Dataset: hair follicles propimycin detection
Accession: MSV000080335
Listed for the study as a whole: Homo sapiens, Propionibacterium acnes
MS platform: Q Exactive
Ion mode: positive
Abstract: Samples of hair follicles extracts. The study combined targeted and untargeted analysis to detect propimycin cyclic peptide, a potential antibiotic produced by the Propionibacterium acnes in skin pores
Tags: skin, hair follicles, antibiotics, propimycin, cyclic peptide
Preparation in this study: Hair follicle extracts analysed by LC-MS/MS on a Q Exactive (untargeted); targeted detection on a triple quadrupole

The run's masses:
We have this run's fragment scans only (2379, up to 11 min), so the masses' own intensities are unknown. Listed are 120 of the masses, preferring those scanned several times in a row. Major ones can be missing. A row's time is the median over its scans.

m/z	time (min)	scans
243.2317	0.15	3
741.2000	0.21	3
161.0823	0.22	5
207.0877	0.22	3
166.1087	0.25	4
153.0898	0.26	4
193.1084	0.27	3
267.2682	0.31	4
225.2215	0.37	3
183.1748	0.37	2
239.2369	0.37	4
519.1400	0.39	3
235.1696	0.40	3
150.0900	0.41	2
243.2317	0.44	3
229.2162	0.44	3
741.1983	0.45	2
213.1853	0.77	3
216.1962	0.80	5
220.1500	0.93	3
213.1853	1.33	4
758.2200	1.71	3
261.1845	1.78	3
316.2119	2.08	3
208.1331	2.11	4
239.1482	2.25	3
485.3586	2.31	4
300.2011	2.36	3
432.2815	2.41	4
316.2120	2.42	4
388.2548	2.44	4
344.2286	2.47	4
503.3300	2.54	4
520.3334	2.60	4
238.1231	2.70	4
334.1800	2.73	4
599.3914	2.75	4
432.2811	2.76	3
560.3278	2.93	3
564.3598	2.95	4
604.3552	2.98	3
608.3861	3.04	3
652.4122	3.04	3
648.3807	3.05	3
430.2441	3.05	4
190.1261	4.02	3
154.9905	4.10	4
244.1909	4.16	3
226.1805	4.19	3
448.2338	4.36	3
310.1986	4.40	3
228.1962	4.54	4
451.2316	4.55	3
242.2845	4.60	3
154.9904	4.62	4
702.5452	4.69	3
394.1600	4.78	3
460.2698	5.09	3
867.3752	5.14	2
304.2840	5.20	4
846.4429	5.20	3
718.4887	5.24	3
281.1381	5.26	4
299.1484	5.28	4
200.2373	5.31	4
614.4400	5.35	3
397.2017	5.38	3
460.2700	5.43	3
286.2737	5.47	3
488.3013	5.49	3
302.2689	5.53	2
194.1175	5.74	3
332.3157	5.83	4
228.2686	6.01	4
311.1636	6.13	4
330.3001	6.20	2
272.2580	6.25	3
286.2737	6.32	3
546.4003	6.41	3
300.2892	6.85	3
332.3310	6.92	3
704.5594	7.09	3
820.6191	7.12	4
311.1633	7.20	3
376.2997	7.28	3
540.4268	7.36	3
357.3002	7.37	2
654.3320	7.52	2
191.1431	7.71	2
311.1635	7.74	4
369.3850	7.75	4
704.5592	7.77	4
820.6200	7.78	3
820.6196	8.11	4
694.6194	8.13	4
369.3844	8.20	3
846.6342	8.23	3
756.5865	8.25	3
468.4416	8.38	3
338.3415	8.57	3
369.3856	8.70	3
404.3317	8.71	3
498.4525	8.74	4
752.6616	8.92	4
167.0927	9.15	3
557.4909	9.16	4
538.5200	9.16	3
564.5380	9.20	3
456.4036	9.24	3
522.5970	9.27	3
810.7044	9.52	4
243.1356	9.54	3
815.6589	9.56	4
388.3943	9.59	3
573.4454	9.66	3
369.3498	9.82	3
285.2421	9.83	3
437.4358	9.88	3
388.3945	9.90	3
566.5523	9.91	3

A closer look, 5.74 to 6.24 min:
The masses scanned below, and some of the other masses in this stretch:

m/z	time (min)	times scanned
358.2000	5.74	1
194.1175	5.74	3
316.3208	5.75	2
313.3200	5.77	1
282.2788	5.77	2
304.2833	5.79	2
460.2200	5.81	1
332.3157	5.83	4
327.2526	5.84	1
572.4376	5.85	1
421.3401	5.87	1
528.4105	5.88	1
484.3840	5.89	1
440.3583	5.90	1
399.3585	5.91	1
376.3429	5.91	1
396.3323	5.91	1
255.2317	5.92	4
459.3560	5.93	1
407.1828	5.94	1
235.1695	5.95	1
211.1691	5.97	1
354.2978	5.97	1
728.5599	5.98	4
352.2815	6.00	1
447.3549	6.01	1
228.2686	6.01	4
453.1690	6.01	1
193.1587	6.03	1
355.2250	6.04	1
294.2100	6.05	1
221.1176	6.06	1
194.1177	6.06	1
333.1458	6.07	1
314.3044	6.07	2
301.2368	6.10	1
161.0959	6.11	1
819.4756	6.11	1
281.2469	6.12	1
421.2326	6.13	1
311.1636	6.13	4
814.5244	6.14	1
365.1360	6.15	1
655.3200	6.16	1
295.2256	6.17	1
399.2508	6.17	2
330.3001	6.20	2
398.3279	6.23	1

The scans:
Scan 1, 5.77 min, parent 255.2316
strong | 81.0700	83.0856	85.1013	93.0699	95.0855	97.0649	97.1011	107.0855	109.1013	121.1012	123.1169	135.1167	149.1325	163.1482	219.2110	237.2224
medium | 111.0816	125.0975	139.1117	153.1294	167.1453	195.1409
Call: Composition C16H31O2+; not identified further. Estimated probability 1.00. Class: Fatty Acyls.
Assigned peaks:
  81.0700: C6H9+
  83.0856: C6H11+
  85.1013: C6H13+
  93.0699: C7H9+
  95.0855: C7H11+
  97.0649: C6H9O+
  97.1011: C7H13+
  107.0855: C8H11+
  109.1013: C8H13+
  121.1012: C9H13+
  123.1169: C9H15+
  135.1167: C10H15+
  139.1117: C9H15O+
  219.2110: C16H27+ (loss of 2 H2O)
  237.2224: C16H29O+ (loss of H2O)

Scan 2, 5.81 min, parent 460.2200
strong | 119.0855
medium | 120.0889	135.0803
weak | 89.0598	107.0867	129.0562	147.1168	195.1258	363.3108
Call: Fragments with one fitting formula: 147.1168 C11H15+, 119.0855 C9H11+, 89.0598 C4H9O2+. No formula scored well. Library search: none.

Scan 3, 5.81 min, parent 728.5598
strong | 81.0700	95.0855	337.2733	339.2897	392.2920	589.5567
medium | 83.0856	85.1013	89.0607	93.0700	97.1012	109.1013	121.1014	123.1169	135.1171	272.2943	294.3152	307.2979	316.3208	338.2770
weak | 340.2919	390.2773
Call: Composition C41H79NO7P+; not identified further. Estimated probability 0.99. Class: Glycerophospholipids.
Assigned peaks:
  81.0700: C6H9+
  83.0856: C6H11+
  85.1013: C6H13+
  93.0700: C7H9+
  95.0855: C7H11+
  97.1012: C7H13+
  109.1013: C8H13+
  121.1014: C9H13+
  123.1169: C9H15+
  135.1171: C10H15+
  272.2943: C17H38NO+
  294.3152: C20H40N+
  307.2979: C21H39O+
  316.3208: C19H42NO2+
  337.2733: C21H37O3+
  339.2897: C21H39O3+
  392.2920: C20H43NO4P+
  589.5567: C39H73O3+

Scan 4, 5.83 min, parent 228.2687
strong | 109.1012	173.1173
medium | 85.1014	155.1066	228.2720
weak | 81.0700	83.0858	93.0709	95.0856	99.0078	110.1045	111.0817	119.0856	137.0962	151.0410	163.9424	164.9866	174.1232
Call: Composition C15H34N+; not identified further.

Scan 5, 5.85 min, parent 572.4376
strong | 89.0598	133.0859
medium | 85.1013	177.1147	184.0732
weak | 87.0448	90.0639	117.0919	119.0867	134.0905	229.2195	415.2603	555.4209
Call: Tentatively CCCCCCCCCCOCCOCCOCCOCCOCCOCCOCCOCCOCCO or a related isomer (C28H58O10, [M+NH4]+). Estimated probability 0.51. Class: Organooxygen compounds.
Assigned peaks:
  85.1013: C6H13+
  87.0448: C4H7O2+
  89.0598: C4H9O2+
  117.0919: C6H13O2+
  133.0859: C6H13O3+
  177.1147: C11H15NO+•

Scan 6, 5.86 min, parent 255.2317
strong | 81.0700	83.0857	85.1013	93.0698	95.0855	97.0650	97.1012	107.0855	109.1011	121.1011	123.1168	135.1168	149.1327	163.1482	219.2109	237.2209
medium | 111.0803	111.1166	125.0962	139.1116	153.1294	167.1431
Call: Composition C16H31O2+; not identified further. Estimated probability 1.00. Class: Fatty Acyls.
Assigned peaks:
  81.0700: C6H9+
  83.0857: C6H11+
  85.1013: C6H13+
  93.0698: C7H9+
  95.0855: C7H11+
  97.0650: C6H9O+
  97.1012: C7H13+
  107.0855: C8H11+
  109.1011: C8H13+
  111.0803: C7H11O+
  111.1166: C8H15+
  121.1011: C9H13+
  123.1168: C9H15+
  125.0962: C8H13O+
  135.1168: C10H15+
  139.1116: C9H15O+
  167.1431: C11H19O+ (loss of C5H12O)
  219.2109: C16H27+ (loss of 2 H2O)
  237.2209: C16H29O+ (loss of H2O)

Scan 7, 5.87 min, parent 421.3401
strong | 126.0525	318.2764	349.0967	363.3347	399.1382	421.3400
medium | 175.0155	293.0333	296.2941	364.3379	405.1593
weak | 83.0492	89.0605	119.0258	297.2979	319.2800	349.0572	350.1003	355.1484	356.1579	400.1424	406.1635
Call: Likely formula C23H46N2O3 ([M+Na]+, ion C23H46N2NaO3+).

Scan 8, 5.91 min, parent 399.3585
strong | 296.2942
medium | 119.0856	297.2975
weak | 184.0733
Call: Appears at about the same time as scan 7, and together they fit one molecule, C23H46N2O3, as [M+Na]+ there and [M+H]+ here. Likely pendecamaine, CCCCCCCCCCCCCCCC(=O)NCCC[N+](C)(C)CC(=O)[O-] or a close isomer (C23H46N2O3, [M+H]+). Estimated probability 0.79. Class: Carboxylic acids and derivatives.
Assigned peaks:
  119.0856: C9H11+
  296.2942: C19H38NO+

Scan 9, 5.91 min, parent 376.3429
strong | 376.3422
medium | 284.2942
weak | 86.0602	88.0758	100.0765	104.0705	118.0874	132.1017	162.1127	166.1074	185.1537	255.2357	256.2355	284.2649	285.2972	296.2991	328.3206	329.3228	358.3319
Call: Ion formula probably C21H46NO4+. Estimated probability 0.74.
Assigned peaks:
  86.0602: C4H8NO+
  88.0758: C4H10NO+
  104.0705: C4H10NO2+
  118.0874: C5H12NO2+
  132.1017: C6H14NO2+
  162.1127: C7H16NO3+
  166.1074: C6H16NO4+
  185.1537: C11H21O2+
  284.2942: C18H38NO+ (loss of C3H8O3)
  328.3206: C20H42NO2+ (loss of CH4O2)
  358.3319: C21H44NO3+ (loss of H2O)
  376.3422: C21H46NO4+ (precursor)

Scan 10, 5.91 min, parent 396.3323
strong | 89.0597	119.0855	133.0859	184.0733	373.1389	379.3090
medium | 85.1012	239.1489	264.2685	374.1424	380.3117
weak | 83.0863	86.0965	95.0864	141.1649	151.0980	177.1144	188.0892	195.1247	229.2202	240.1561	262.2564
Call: Fragments with one fitting formula: 119.0855 C9H11+, 89.0597 C4H9O2+, 86.0965 C5H12N+, 85.1012 C6H13+. No formula scored well. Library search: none.

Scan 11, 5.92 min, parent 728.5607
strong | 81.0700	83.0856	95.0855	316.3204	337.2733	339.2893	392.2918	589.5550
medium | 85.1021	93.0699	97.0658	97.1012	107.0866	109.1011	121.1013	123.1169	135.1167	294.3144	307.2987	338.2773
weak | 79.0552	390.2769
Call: Composition C41H79NO7P+; not identified further. Estimated probability 0.97. Class: Glycerophospholipids.
Assigned peaks:
  79.0552: C6H7+
  81.0700: C6H9+
  83.0856: C6H11+
  85.1021: C6H13+
  93.0699: C7H9+
  95.0855: C7H11+
  97.0658: C6H9O+
  97.1012: C7H13+
  107.0866: C8H11+
  109.1011: C8H13+
  121.1013: C9H13+
  123.1169: C9H15+
  135.1167: C10H15+
  294.3144: C20H40N+
  307.2987: C21H39O+
  316.3204: C19H42NO2+
  337.2733: C21H37O3+
  339.2893: C21H39O3+
  392.2918: C20H43NO4P+
  589.5550: C39H73O3+

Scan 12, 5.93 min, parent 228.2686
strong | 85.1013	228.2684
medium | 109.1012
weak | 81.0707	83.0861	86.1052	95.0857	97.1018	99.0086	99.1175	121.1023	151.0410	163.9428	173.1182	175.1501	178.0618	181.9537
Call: Composition C15H34N+; not identified further. Estimated probability 1.00.
Assigned peaks:
  85.1013: C6H13+
  228.2684: C15H34N+ (precursor)

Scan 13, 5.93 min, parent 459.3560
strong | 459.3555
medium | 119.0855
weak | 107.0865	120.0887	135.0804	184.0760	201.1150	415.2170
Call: Fragments with one fitting formula: 119.0855 C9H11+, 107.0865 C8H11+. Formula candidates: C28H47N2O3+ 0.25. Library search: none.

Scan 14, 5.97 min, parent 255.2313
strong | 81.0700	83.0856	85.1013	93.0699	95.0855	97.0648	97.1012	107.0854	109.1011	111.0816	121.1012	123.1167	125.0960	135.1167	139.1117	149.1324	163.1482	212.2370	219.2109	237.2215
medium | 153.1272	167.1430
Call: Composition C16H31O2+; not identified further. Estimated probability 1.00. Class: Fatty Acyls.
Assigned peaks:
  81.0700: C6H9+
  83.0856: C6H11+
  85.1013: C6H13+
  93.0699: C7H9+
  95.0855: C7H11+
  97.0648: C6H9O+
  97.1012: C7H13+
  107.0854: C8H11+
  109.1011: C8H13+
  121.1012: C9H13+
  123.1167: C9H15+
  125.0960: C8H13O+
  135.1167: C10H15+
  139.1117: C9H15O+
  153.1272: C10H17O+
  167.1430: C11H19O+ (loss of C5H12O)
  219.2109: C16H27+ (loss of 2 H2O)
  237.2215: C16H29O+ (loss of H2O)

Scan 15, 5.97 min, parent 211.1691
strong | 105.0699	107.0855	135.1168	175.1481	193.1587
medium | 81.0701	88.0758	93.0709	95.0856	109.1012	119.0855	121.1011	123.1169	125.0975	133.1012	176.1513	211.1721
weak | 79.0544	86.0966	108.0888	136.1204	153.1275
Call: Likely formula C13H22O2 ([M+H]+, ion C13H23O2+). Estimated probability 0.87.
Assigned peaks:
  79.0544: C6H7+
  81.0701: C6H9+
  93.0709: C7H9+
  95.0856: C7H11+
  105.0699: C8H9+
  107.0855: C8H11+
  109.1012: C8H13+
  121.1011: C9H13+ (loss of C4H10O2)
  123.1169: C9H15+ (loss of C4H8O2)
  133.1012: C10H13+
  135.1168: C10H15+ (loss of C3H8O2)
  153.1275: C10H17O+ (loss of C3H6O)
  175.1481: C13H19+ (loss of 2 H2O)
  193.1587: C13H21O+ (loss of H2O)

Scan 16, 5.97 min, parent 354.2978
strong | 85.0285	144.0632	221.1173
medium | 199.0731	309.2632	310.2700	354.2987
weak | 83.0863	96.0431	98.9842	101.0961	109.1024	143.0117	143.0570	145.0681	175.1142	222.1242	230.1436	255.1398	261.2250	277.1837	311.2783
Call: Fragments with one fitting formula: 85.0285 C4H5O2+, 83.0863 C6H11+. No formula scored well. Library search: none.

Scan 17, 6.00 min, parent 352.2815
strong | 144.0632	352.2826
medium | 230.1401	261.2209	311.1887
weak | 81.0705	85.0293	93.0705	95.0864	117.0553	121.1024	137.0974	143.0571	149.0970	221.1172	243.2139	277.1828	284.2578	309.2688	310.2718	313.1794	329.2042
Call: Losses from the precursor: C2H2O to 310.2718. Fragments with one fitting formula: 149.0970 C10H13O+, 117.0553 C5H9O3+, 95.0864 C7H11+, 93.0705 C7H9+, 85.0293 C4H5O2+, 81.0705 C6H9+. No formula scored well. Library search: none.

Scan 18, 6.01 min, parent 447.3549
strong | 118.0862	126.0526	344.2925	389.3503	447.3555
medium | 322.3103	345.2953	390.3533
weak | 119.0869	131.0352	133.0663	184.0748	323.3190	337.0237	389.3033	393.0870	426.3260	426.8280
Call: Likely formula C25H48N2O3 ([M+Na]+, ion C25H48N2NaO3+). Estimated probability 0.77.
Possible structures for C25H48N2O3 [M+Na]+ (probability):
  CCCCCCCCC=CCCCCCCCC(=O)NCCC[N+](C)(C)CC(=O)[O-] 52%
  none of these 48%
Assigned peaks:
  118.0862: C5H12NO2+
  126.0526: C4H9NNaO2+
  447.3555: C25H48N2NaO3+ (precursor)

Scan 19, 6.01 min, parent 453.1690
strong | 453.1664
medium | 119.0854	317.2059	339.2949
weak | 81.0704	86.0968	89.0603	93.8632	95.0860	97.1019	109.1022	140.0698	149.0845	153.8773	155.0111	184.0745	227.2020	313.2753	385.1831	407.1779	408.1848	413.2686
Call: Fragments with one fitting formula: 119.0854 C9H11+, 109.1022 C8H13+, 97.1019 C7H13+, 95.0860 C7H11+, 89.0603 C4H9O2+, 86.0968 C5H12N+, 81.0704 C6H9+. No formula scored well. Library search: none.

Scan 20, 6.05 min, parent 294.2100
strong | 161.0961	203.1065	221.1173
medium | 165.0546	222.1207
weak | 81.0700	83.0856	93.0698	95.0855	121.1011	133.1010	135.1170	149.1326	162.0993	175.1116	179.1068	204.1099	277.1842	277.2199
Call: Fragments with one fitting formula: 83.0856 C6H11+, 81.0700 C6H9+. No formula scored well. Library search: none.

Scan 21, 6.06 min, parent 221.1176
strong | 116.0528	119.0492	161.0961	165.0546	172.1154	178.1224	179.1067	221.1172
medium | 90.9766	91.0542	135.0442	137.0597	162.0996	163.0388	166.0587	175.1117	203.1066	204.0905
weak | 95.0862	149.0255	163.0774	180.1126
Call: Likely formula C13H16O3 ([M+H]+, ion C13H17O3+). Estimated probability 0.72.
Assigned peaks:
  91.0542: C7H7+
  95.0862: C7H11+
  119.0492: C8H7O+
  135.0442: C8H7O2+ (loss of C5H10O)
  137.0597: C8H9O2+ (loss of C5H8O)
  161.0961: C11H13O+ (loss of C2H4O2)
  163.0388: C9H7O3+ (loss of C4H10)
  165.0546: C9H9O3+ (loss of C4H8)
  175.1117: C12H15O+ (loss of CH2O2)
  179.1067: C11H15O2+ (loss of C2H2O)
  203.1066: C13H15O2+ (loss of H2O)
  221.1172: C13H17O3+ (precursor)

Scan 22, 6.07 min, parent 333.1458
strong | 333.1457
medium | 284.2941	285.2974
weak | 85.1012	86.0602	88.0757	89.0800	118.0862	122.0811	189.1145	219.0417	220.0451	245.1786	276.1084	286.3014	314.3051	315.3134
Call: Composition C20H22NaO3+; not identified further. This ion alone may not settle the call.

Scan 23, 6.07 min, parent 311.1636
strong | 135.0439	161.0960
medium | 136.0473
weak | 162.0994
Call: [M+H]+ of C20H22O3: Avobenzone, COc1ccc(C(=O)CC(=O)c2ccc(C(C)(C)C)cc2)cc1, or an isomer much like it. Estimated probability 0.94. Class: Linear 1,3-diarylpropanoids.
Possible structures for C20H22O3 [M+H]+ (probability):
  Avobenzone, COc1ccc(C(=O)CC(=O)c2ccc(C(C)(C)C)cc2)cc1 48%
  none of these 52%
Assigned peaks:
  135.0439: C8H7O2+
  161.0960: C11H13O+

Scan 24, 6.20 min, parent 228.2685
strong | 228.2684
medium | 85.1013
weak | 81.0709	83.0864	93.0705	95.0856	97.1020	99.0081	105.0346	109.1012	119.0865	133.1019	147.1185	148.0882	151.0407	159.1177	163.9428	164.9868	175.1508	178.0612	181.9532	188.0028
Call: Composition C15H34N+; not identified further.

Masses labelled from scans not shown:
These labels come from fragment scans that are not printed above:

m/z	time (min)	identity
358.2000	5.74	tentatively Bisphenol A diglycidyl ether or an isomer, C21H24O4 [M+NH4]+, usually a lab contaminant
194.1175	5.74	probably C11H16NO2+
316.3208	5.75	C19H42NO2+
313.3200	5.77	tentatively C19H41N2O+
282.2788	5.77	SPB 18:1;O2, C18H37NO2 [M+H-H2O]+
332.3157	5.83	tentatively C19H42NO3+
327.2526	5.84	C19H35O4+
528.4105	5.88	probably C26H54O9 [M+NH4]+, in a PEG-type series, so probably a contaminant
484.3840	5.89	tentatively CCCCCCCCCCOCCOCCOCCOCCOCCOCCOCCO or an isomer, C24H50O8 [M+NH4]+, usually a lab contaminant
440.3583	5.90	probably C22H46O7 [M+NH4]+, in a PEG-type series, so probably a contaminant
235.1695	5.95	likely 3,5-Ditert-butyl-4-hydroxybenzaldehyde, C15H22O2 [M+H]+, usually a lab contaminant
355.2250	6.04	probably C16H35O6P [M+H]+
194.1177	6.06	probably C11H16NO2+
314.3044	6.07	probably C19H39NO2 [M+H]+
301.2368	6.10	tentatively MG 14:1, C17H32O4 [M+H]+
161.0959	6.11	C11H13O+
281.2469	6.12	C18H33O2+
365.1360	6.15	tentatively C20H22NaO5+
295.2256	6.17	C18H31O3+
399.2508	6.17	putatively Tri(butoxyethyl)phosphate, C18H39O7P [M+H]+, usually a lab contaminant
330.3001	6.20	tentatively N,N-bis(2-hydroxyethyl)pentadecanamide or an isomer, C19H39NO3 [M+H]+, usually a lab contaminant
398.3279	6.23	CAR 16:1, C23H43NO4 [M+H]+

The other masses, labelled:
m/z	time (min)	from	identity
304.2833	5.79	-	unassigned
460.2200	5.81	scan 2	unassigned
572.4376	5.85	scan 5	tentatively CCCCCCCCCCOCCOCCOCCOCCOCCOCCOCCOCCOCCO or an isomer, C28H58O10 [M+NH4]+, usually a lab contaminant
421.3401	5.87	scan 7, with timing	probably [M+Na]+ of the molecule that gives 399.3585 (likely pendecamaine or an isomer), usually a lab contaminant
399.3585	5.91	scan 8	likely pendecamaine or an isomer, C23H46N2O3 [M+H]+, usually a lab contaminant
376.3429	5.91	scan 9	tentatively C21H46NO4+
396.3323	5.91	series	likely an ethoxylated polymer, one of a series with steps of C2H4O
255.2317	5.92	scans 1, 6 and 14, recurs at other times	C16H31O2+ (perhaps background, or a peak's tail)
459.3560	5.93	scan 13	unassigned
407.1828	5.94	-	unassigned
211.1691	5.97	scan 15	probably C13H22O2 [M+H]+
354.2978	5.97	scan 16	unassigned
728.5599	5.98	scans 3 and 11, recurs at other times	C41H79NO7P+ (perhaps background, or a peak's tail)
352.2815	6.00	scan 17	unassigned
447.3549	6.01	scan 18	probably C25H48N2O3 [M+Na]+
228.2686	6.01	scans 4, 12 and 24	probably C15H34N+
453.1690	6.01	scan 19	unassigned
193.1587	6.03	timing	probably [M+H-H2O]+ of the molecule that gives 211.1691 (C13H22O2)
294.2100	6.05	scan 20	unassigned
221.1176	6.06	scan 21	probably C13H16O3 [M+H]+
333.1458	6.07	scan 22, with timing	probably [M+Na]+ of the molecule that gives 311.1636 (Avobenzone or an isomer)
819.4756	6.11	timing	probably [2M+Na]+ of the molecule that gives 399.2508 (putatively Tri(butoxyethyl)phosphate), usually a lab contaminant
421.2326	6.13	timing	probably [M+Na]+ of the molecule that gives 399.2508 (putatively Tri(butoxyethyl)phosphate), usually a lab contaminant
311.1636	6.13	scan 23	Avobenzone or an isomer, C20H22O3 [M+H]+
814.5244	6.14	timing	probably [2M+NH4]+ of the molecule that gives 399.2508 (putatively Tri(butoxyethyl)phosphate), usually a lab contaminant
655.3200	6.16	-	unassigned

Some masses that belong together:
- At 5.91 min, 2 masses probably come from one molecule, likely pendecamaine or an isomer (C23H46N2O3), usually a lab contaminant: 399.3585 [M+H]+ and 421.3401 [M+Na]+.
- At 5.97 min, 2 masses probably come from one molecule, C13H22O2: 211.1691 [M+H]+ and 193.1587 [M+H-H2O]+.
- At 6.13 min, 2 masses probably come from one molecule, Avobenzone or an isomer (C20H22O3): 311.1636 [M+H]+ and 333.1458 [M+Na]+.
- At 6.17 min, 4 masses probably come from one molecule, putatively Tri(butoxyethyl)phosphate (C18H39O7P), usually a lab contaminant: 399.2508 [M+H]+, 421.2326 [M+Na]+, 819.4756 [2M+Na]+ and 814.5244 [2M+NH4]+.